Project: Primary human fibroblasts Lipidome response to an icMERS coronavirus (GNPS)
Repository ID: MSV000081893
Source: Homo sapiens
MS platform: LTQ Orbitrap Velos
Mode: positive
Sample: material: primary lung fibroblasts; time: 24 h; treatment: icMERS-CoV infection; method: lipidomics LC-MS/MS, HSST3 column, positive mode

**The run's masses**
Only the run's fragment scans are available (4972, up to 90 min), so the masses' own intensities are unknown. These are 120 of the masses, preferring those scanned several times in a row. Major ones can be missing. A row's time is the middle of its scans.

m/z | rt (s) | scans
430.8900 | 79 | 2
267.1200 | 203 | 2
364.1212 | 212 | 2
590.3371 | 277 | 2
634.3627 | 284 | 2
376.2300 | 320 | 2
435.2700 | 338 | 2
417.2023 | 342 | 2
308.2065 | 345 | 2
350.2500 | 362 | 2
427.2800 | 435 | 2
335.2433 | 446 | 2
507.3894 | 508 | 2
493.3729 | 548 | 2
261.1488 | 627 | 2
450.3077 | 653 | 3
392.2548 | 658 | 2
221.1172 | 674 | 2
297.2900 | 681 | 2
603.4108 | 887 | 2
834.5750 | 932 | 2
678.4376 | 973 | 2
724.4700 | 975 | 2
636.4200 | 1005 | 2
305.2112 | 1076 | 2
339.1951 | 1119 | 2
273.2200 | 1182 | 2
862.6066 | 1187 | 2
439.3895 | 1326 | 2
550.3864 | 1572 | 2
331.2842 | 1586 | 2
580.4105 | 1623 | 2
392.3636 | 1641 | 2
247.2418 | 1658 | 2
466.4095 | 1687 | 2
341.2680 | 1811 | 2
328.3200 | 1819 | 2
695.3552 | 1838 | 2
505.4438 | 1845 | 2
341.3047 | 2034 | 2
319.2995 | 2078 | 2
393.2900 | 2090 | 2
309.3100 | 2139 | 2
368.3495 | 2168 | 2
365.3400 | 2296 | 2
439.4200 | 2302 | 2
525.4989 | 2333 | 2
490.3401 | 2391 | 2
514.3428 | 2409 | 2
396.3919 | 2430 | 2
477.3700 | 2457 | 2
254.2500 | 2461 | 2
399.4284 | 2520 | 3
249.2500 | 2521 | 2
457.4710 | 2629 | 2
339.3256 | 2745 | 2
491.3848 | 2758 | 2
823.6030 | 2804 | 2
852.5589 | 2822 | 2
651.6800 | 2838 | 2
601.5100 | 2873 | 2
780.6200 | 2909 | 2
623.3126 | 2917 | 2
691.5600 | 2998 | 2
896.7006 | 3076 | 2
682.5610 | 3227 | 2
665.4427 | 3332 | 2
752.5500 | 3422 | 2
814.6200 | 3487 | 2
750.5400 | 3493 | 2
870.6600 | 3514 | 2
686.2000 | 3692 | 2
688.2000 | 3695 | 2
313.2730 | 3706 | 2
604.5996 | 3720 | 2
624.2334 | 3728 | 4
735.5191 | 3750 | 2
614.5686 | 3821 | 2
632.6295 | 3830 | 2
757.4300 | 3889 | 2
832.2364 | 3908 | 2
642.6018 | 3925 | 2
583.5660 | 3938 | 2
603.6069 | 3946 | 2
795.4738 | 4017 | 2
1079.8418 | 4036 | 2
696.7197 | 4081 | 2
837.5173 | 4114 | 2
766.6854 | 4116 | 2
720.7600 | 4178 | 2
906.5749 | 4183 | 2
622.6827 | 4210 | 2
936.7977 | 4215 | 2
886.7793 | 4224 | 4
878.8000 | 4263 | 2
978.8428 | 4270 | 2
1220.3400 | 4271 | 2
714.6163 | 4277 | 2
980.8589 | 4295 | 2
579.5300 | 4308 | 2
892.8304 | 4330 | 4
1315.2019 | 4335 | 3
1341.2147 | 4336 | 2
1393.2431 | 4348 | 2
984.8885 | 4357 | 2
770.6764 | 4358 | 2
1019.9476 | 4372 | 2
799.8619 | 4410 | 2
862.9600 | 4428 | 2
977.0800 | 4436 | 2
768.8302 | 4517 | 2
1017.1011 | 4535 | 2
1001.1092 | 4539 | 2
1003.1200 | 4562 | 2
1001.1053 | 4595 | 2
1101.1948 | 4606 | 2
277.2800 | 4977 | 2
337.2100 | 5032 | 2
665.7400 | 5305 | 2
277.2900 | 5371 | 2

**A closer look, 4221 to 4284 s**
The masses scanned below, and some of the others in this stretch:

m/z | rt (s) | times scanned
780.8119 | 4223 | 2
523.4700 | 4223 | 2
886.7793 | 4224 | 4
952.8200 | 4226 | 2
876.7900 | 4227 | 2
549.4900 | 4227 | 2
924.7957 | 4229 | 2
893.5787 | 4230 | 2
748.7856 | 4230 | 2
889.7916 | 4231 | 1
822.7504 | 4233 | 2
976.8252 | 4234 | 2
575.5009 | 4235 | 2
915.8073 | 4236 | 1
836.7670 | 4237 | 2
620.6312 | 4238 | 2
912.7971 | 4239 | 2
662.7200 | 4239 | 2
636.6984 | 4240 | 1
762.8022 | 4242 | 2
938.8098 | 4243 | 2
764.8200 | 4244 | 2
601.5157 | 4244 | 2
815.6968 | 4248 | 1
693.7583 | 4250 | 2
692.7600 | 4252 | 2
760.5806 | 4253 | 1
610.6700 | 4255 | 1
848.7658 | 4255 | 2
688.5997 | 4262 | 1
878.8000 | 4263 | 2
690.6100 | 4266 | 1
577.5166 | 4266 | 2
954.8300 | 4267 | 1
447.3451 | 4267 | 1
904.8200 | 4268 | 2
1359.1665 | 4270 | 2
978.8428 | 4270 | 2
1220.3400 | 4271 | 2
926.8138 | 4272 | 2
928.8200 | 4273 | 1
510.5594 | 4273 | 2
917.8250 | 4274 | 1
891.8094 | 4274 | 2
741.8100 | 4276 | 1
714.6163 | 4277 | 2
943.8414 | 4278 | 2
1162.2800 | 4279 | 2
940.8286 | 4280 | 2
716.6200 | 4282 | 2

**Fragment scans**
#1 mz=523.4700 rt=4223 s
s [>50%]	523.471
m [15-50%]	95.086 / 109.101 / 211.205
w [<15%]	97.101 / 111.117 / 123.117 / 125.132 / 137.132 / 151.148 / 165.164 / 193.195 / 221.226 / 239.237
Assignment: Ion formula probably C33H63O4+.
Peak formulas, by exact mass: 95.086: C7H11+; 97.101: C7H13+; 109.101: C8H13+; 111.117: C8H15+; 123.117: C9H15+; 125.132: C9H17+; 137.132: C10H17+; 151.148: C11H19+; 165.164: C12H21+; 193.195: C14H25+; 211.205: C14H27O+; 221.226: C16H29+; 239.237: C16H31O+; 523.471: C33H63O4+ precursor

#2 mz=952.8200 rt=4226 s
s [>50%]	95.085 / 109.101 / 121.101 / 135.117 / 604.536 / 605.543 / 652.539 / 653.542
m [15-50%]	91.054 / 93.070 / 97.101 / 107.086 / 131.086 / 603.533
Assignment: Ion formula probably C61H108NO6+. What was isolated is the M+2 isotope of that ion.

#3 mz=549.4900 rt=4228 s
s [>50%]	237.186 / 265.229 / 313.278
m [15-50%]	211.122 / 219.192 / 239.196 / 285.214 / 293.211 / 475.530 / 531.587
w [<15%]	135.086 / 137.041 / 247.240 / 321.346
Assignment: The ion is C35H65O4+. A better scan would help confirm this.

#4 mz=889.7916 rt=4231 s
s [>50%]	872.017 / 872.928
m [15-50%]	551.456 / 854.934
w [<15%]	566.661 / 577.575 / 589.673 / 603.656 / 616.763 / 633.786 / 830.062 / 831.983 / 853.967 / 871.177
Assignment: Ion formula probably C55H105N2O6+. Another ion of the same compound would help confirm this.

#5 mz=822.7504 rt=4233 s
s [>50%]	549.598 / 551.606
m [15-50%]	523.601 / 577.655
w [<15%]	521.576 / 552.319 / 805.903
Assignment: Ion formula probably C51H100NO6+.
Peak formulas, by exact mass: 549.598: C38H77O+

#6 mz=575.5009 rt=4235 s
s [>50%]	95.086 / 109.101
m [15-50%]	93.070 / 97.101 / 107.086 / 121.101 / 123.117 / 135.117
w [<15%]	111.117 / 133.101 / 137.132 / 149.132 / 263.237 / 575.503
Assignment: Fragments with one fitting formula: 111.117 C8H15+, 107.086 C8H11+, 97.101 C7H13+, 95.086 C7H11+. Candidate ion formulas, none certain: C37H67O4+, score 0.43.

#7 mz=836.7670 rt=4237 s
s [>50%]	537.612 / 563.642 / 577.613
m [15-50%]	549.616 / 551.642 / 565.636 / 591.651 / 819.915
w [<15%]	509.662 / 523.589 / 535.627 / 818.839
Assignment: The ion is C52H102NO6+. A better scan would help confirm this.

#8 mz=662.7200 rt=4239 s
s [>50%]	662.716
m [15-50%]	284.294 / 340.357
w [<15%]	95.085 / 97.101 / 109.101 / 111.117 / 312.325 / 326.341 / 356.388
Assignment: Ion formula probably C45H92NO+.
Chance of each structure for C45H91NO [M+H]+: CCCCCCCCCCCCCCCCCCCCCCCNC(=O)CCCCCCCCCCCCCCCCCCCCC (in silico) 0.17; none of these 0.83
Peak formulas, by exact mass: 97.101: C7H13+; 109.101: C8H13+; 284.294: C18H38NO+; 312.325: C20H42NO+; 340.357: C22H46NO+; 356.388: C23H50NO+; 662.716: C45H92NO+ precursor

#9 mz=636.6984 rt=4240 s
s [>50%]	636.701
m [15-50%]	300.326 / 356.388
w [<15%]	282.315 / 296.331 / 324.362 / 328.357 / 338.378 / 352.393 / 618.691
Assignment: Ion formula probably C43H90NO+.
Peak formulas, by exact mass: 282.315: C19H40N+; 296.331: C20H42N+; 300.326: C19H42NO+; 324.362: C22H46N+; 328.357: C21H46NO+; 338.378: C23H48N+; 352.393: C24H50N+; 356.388: C23H50NO+; 618.691: C43H88N+ (H2O lost); 636.701: C43H90NO+ precursor

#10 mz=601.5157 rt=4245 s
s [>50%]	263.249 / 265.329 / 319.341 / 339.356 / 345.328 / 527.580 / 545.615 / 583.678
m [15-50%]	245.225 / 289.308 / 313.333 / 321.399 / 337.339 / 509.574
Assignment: Ion formula probably C39H69O4+.

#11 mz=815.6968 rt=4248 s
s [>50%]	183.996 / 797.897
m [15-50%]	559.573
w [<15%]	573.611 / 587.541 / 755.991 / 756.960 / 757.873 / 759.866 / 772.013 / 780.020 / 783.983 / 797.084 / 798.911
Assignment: Ion formula probably C47H96N2O6P+. A better scan would help confirm this.

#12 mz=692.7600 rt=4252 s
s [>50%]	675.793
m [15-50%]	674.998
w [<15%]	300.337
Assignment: Reads as inorganic or metal-containing ion. A better scan would help confirm this.

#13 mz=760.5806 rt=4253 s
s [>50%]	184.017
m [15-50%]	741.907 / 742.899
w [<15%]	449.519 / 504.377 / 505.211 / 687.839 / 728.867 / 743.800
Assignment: Ion formula probably C42H83NO8P+.
Peak formulas, by exact mass: 184.017: C7H7NO3P+

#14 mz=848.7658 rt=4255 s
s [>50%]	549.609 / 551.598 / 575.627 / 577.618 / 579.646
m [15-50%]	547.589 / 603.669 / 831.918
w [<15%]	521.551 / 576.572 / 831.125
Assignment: The ion is C53H102NO6+. A better scan would help confirm this.

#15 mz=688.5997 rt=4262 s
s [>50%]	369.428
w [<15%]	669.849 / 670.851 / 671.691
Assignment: Ion formula probably C47H78NO2+. A better scan would help confirm this. Some main peaks are unassigned, so the spectrum may be mixed.

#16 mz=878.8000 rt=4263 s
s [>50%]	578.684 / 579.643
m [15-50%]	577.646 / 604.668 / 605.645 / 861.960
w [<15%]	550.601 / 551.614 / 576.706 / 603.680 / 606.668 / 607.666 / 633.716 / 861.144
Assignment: Ion formula probably C55H106NO6+. What was isolated is the M+2 isotope of that ion.

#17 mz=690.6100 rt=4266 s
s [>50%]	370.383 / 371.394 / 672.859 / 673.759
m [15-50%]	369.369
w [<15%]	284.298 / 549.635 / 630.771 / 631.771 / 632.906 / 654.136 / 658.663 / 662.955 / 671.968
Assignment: Ion formula probably C47H78NO2+. What was isolated is the M+2 isotope of that ion.

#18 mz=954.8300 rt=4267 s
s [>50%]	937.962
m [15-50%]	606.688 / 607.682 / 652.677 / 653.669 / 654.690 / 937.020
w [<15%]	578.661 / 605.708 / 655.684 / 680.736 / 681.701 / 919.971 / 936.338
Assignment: Ion formula probably C61H110NO6+. What was isolated is the M+2 isotope of that ion.

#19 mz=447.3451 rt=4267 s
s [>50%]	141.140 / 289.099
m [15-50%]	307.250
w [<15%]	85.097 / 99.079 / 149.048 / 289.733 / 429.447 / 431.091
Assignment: Ion formula probably C28H47O4+. A better scan would help confirm this. Some main peaks are unassigned, so the spectrum may be mixed.

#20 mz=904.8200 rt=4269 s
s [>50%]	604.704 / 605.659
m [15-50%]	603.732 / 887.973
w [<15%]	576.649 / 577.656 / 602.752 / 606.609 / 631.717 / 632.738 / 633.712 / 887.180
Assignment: The ion is C57H108NO6+. What was isolated is the M+2 isotope of that ion.

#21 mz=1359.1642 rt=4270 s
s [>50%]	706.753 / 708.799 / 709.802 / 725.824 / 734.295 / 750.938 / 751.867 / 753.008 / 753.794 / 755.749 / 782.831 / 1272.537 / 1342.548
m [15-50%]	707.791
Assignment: Ion formula probably C94H152NO4+. Another ion of the same compound would help confirm this. Some main peaks are unassigned, so the spectrum may be mixed.

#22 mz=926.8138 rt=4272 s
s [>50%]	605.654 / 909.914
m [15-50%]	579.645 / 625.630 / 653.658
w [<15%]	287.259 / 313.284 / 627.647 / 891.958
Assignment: Ion formula probably C59H108NO6+. A better scan would help confirm this.
Peak formulas, by exact mass: 287.259: C17H35O3+; 579.645: C40H83O+; 605.654: C42H85O+; 625.630: C44H81O+; 627.647: C44H83O+; 653.658: C46H85O+

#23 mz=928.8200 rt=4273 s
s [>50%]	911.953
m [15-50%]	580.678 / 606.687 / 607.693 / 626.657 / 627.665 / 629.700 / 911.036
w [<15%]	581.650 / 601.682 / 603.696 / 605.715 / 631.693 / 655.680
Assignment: Ion formula probably C59H108NO6+. What was isolated is the M+2 isotope of that ion.

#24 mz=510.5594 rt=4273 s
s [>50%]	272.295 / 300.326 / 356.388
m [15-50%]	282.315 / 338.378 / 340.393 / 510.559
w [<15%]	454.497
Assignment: Likely formula C34H72NO ([M]+, ion C34H72NO+).
Chance of each structure for C34H72NO [M]+: CCCCCCCCCCCCCCCCC[N+](CCO)(CCCC)CCCCCCCCCCC (in silico) 0.14; none of these 0.86
Peak formulas, by exact mass: 272.295: C17H38NO+; 282.315: C19H40N+; 300.326: C19H42NO+; 338.378: C23H48N+; 340.393: C23H50N+; 356.388: C23H50NO+; 510.559: C34H72NO+ precursor

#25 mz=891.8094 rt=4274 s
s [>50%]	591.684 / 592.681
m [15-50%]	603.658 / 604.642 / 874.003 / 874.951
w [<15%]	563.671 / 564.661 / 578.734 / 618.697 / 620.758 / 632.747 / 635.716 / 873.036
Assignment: Ion formula probably C56H108NO6+. What was isolated is the M+1 isotope of that ion.

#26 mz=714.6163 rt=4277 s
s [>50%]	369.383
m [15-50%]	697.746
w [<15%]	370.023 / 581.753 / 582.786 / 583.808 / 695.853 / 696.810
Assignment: Ion formula probably C49H80NO2+. A better scan would help confirm this. Some main peaks are unassigned, so the spectrum may be mixed.

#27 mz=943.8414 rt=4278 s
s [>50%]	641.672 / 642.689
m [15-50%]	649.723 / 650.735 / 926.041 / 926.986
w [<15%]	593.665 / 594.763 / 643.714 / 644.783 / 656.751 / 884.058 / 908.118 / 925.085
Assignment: Ion formula probably C59H111N2O6+. Another ion of the same compound would help confirm this.
Peak formulas, by exact mass: 641.672: C44H85N2+; 642.689: C45H88N+; 643.714: C46H91+; 649.723: C45H93O+

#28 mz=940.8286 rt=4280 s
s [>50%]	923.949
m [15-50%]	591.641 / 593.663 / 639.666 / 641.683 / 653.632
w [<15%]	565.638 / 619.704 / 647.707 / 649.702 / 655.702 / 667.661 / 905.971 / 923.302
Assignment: Ion formula probably C60H110NO6+.
Peak formulas, by exact mass: 591.641: C41H83O+; 593.663: C41H85O+; 639.666: C42H87O3+; 647.707: C45H91O+; 667.661: C43H87O4+

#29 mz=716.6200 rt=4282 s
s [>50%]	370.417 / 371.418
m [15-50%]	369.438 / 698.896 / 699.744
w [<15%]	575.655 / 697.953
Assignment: Ion formula probably C49H80NO2+. What was isolated is the M+2 isotope of that ion.

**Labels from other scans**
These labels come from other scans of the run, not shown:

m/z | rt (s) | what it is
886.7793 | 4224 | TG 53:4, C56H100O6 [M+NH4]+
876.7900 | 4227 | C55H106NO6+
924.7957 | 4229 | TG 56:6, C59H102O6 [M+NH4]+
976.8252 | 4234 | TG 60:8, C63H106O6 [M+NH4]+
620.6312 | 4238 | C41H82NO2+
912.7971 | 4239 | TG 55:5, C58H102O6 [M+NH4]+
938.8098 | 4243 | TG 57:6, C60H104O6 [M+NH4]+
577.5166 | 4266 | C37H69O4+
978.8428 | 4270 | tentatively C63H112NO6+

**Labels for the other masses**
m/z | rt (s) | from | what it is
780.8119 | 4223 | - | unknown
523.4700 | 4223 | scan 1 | tentatively C33H63O4+
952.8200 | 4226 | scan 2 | perhaps an isotope peak of C61H108NO6+
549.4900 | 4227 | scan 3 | probably C35H65O4+
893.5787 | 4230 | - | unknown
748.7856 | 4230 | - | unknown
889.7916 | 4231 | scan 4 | tentatively C55H105N2O6+
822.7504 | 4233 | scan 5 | tentatively C51H100NO6+
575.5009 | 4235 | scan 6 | unknown
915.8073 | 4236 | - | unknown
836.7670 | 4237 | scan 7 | probably C52H102NO6+
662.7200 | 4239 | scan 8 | tentatively C45H92NO+
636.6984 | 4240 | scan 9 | tentatively C43H90NO+
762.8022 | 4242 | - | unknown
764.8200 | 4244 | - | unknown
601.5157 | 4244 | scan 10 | tentatively C39H69O4+
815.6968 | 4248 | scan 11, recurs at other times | tentatively C47H96N2O6P+ (perhaps background, or a peak's tail)
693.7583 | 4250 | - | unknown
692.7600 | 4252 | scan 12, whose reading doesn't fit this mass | unknown
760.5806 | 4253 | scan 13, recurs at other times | tentatively C42H83NO8P+ (perhaps background, or a peak's tail)
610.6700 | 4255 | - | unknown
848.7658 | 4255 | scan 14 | probably C53H102NO6+
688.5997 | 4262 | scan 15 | tentatively C47H78NO2+ (the spectrum may be mixed)
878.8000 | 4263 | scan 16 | perhaps an isotope peak of C55H106NO6+
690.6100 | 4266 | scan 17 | perhaps an isotope peak of C47H78NO2+
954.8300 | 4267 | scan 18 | perhaps an isotope peak of C61H110NO6+
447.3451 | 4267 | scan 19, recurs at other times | tentatively C28H47O4+ (the spectrum may be mixed) (perhaps background, or a peak's tail)
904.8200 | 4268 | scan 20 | perhaps an isotope peak of C57H108NO6+
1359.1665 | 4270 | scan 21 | tentatively C94H152NO4+ (the spectrum may be mixed)
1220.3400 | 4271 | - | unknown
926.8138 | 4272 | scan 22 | tentatively C59H108NO6+
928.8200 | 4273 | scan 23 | perhaps an isotope peak of C59H108NO6+
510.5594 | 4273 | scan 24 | probably C34H72NO [M]+
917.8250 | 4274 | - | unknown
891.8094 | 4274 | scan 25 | perhaps an isotope peak of C56H108NO6+
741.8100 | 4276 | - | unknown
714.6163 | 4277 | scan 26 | tentatively C49H80NO2+ (the spectrum may be mixed)
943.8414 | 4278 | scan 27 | tentatively C59H111N2O6+
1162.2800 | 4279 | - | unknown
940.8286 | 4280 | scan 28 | tentatively C60H110NO6+
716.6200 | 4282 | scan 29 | perhaps an isotope peak of C49H80NO2+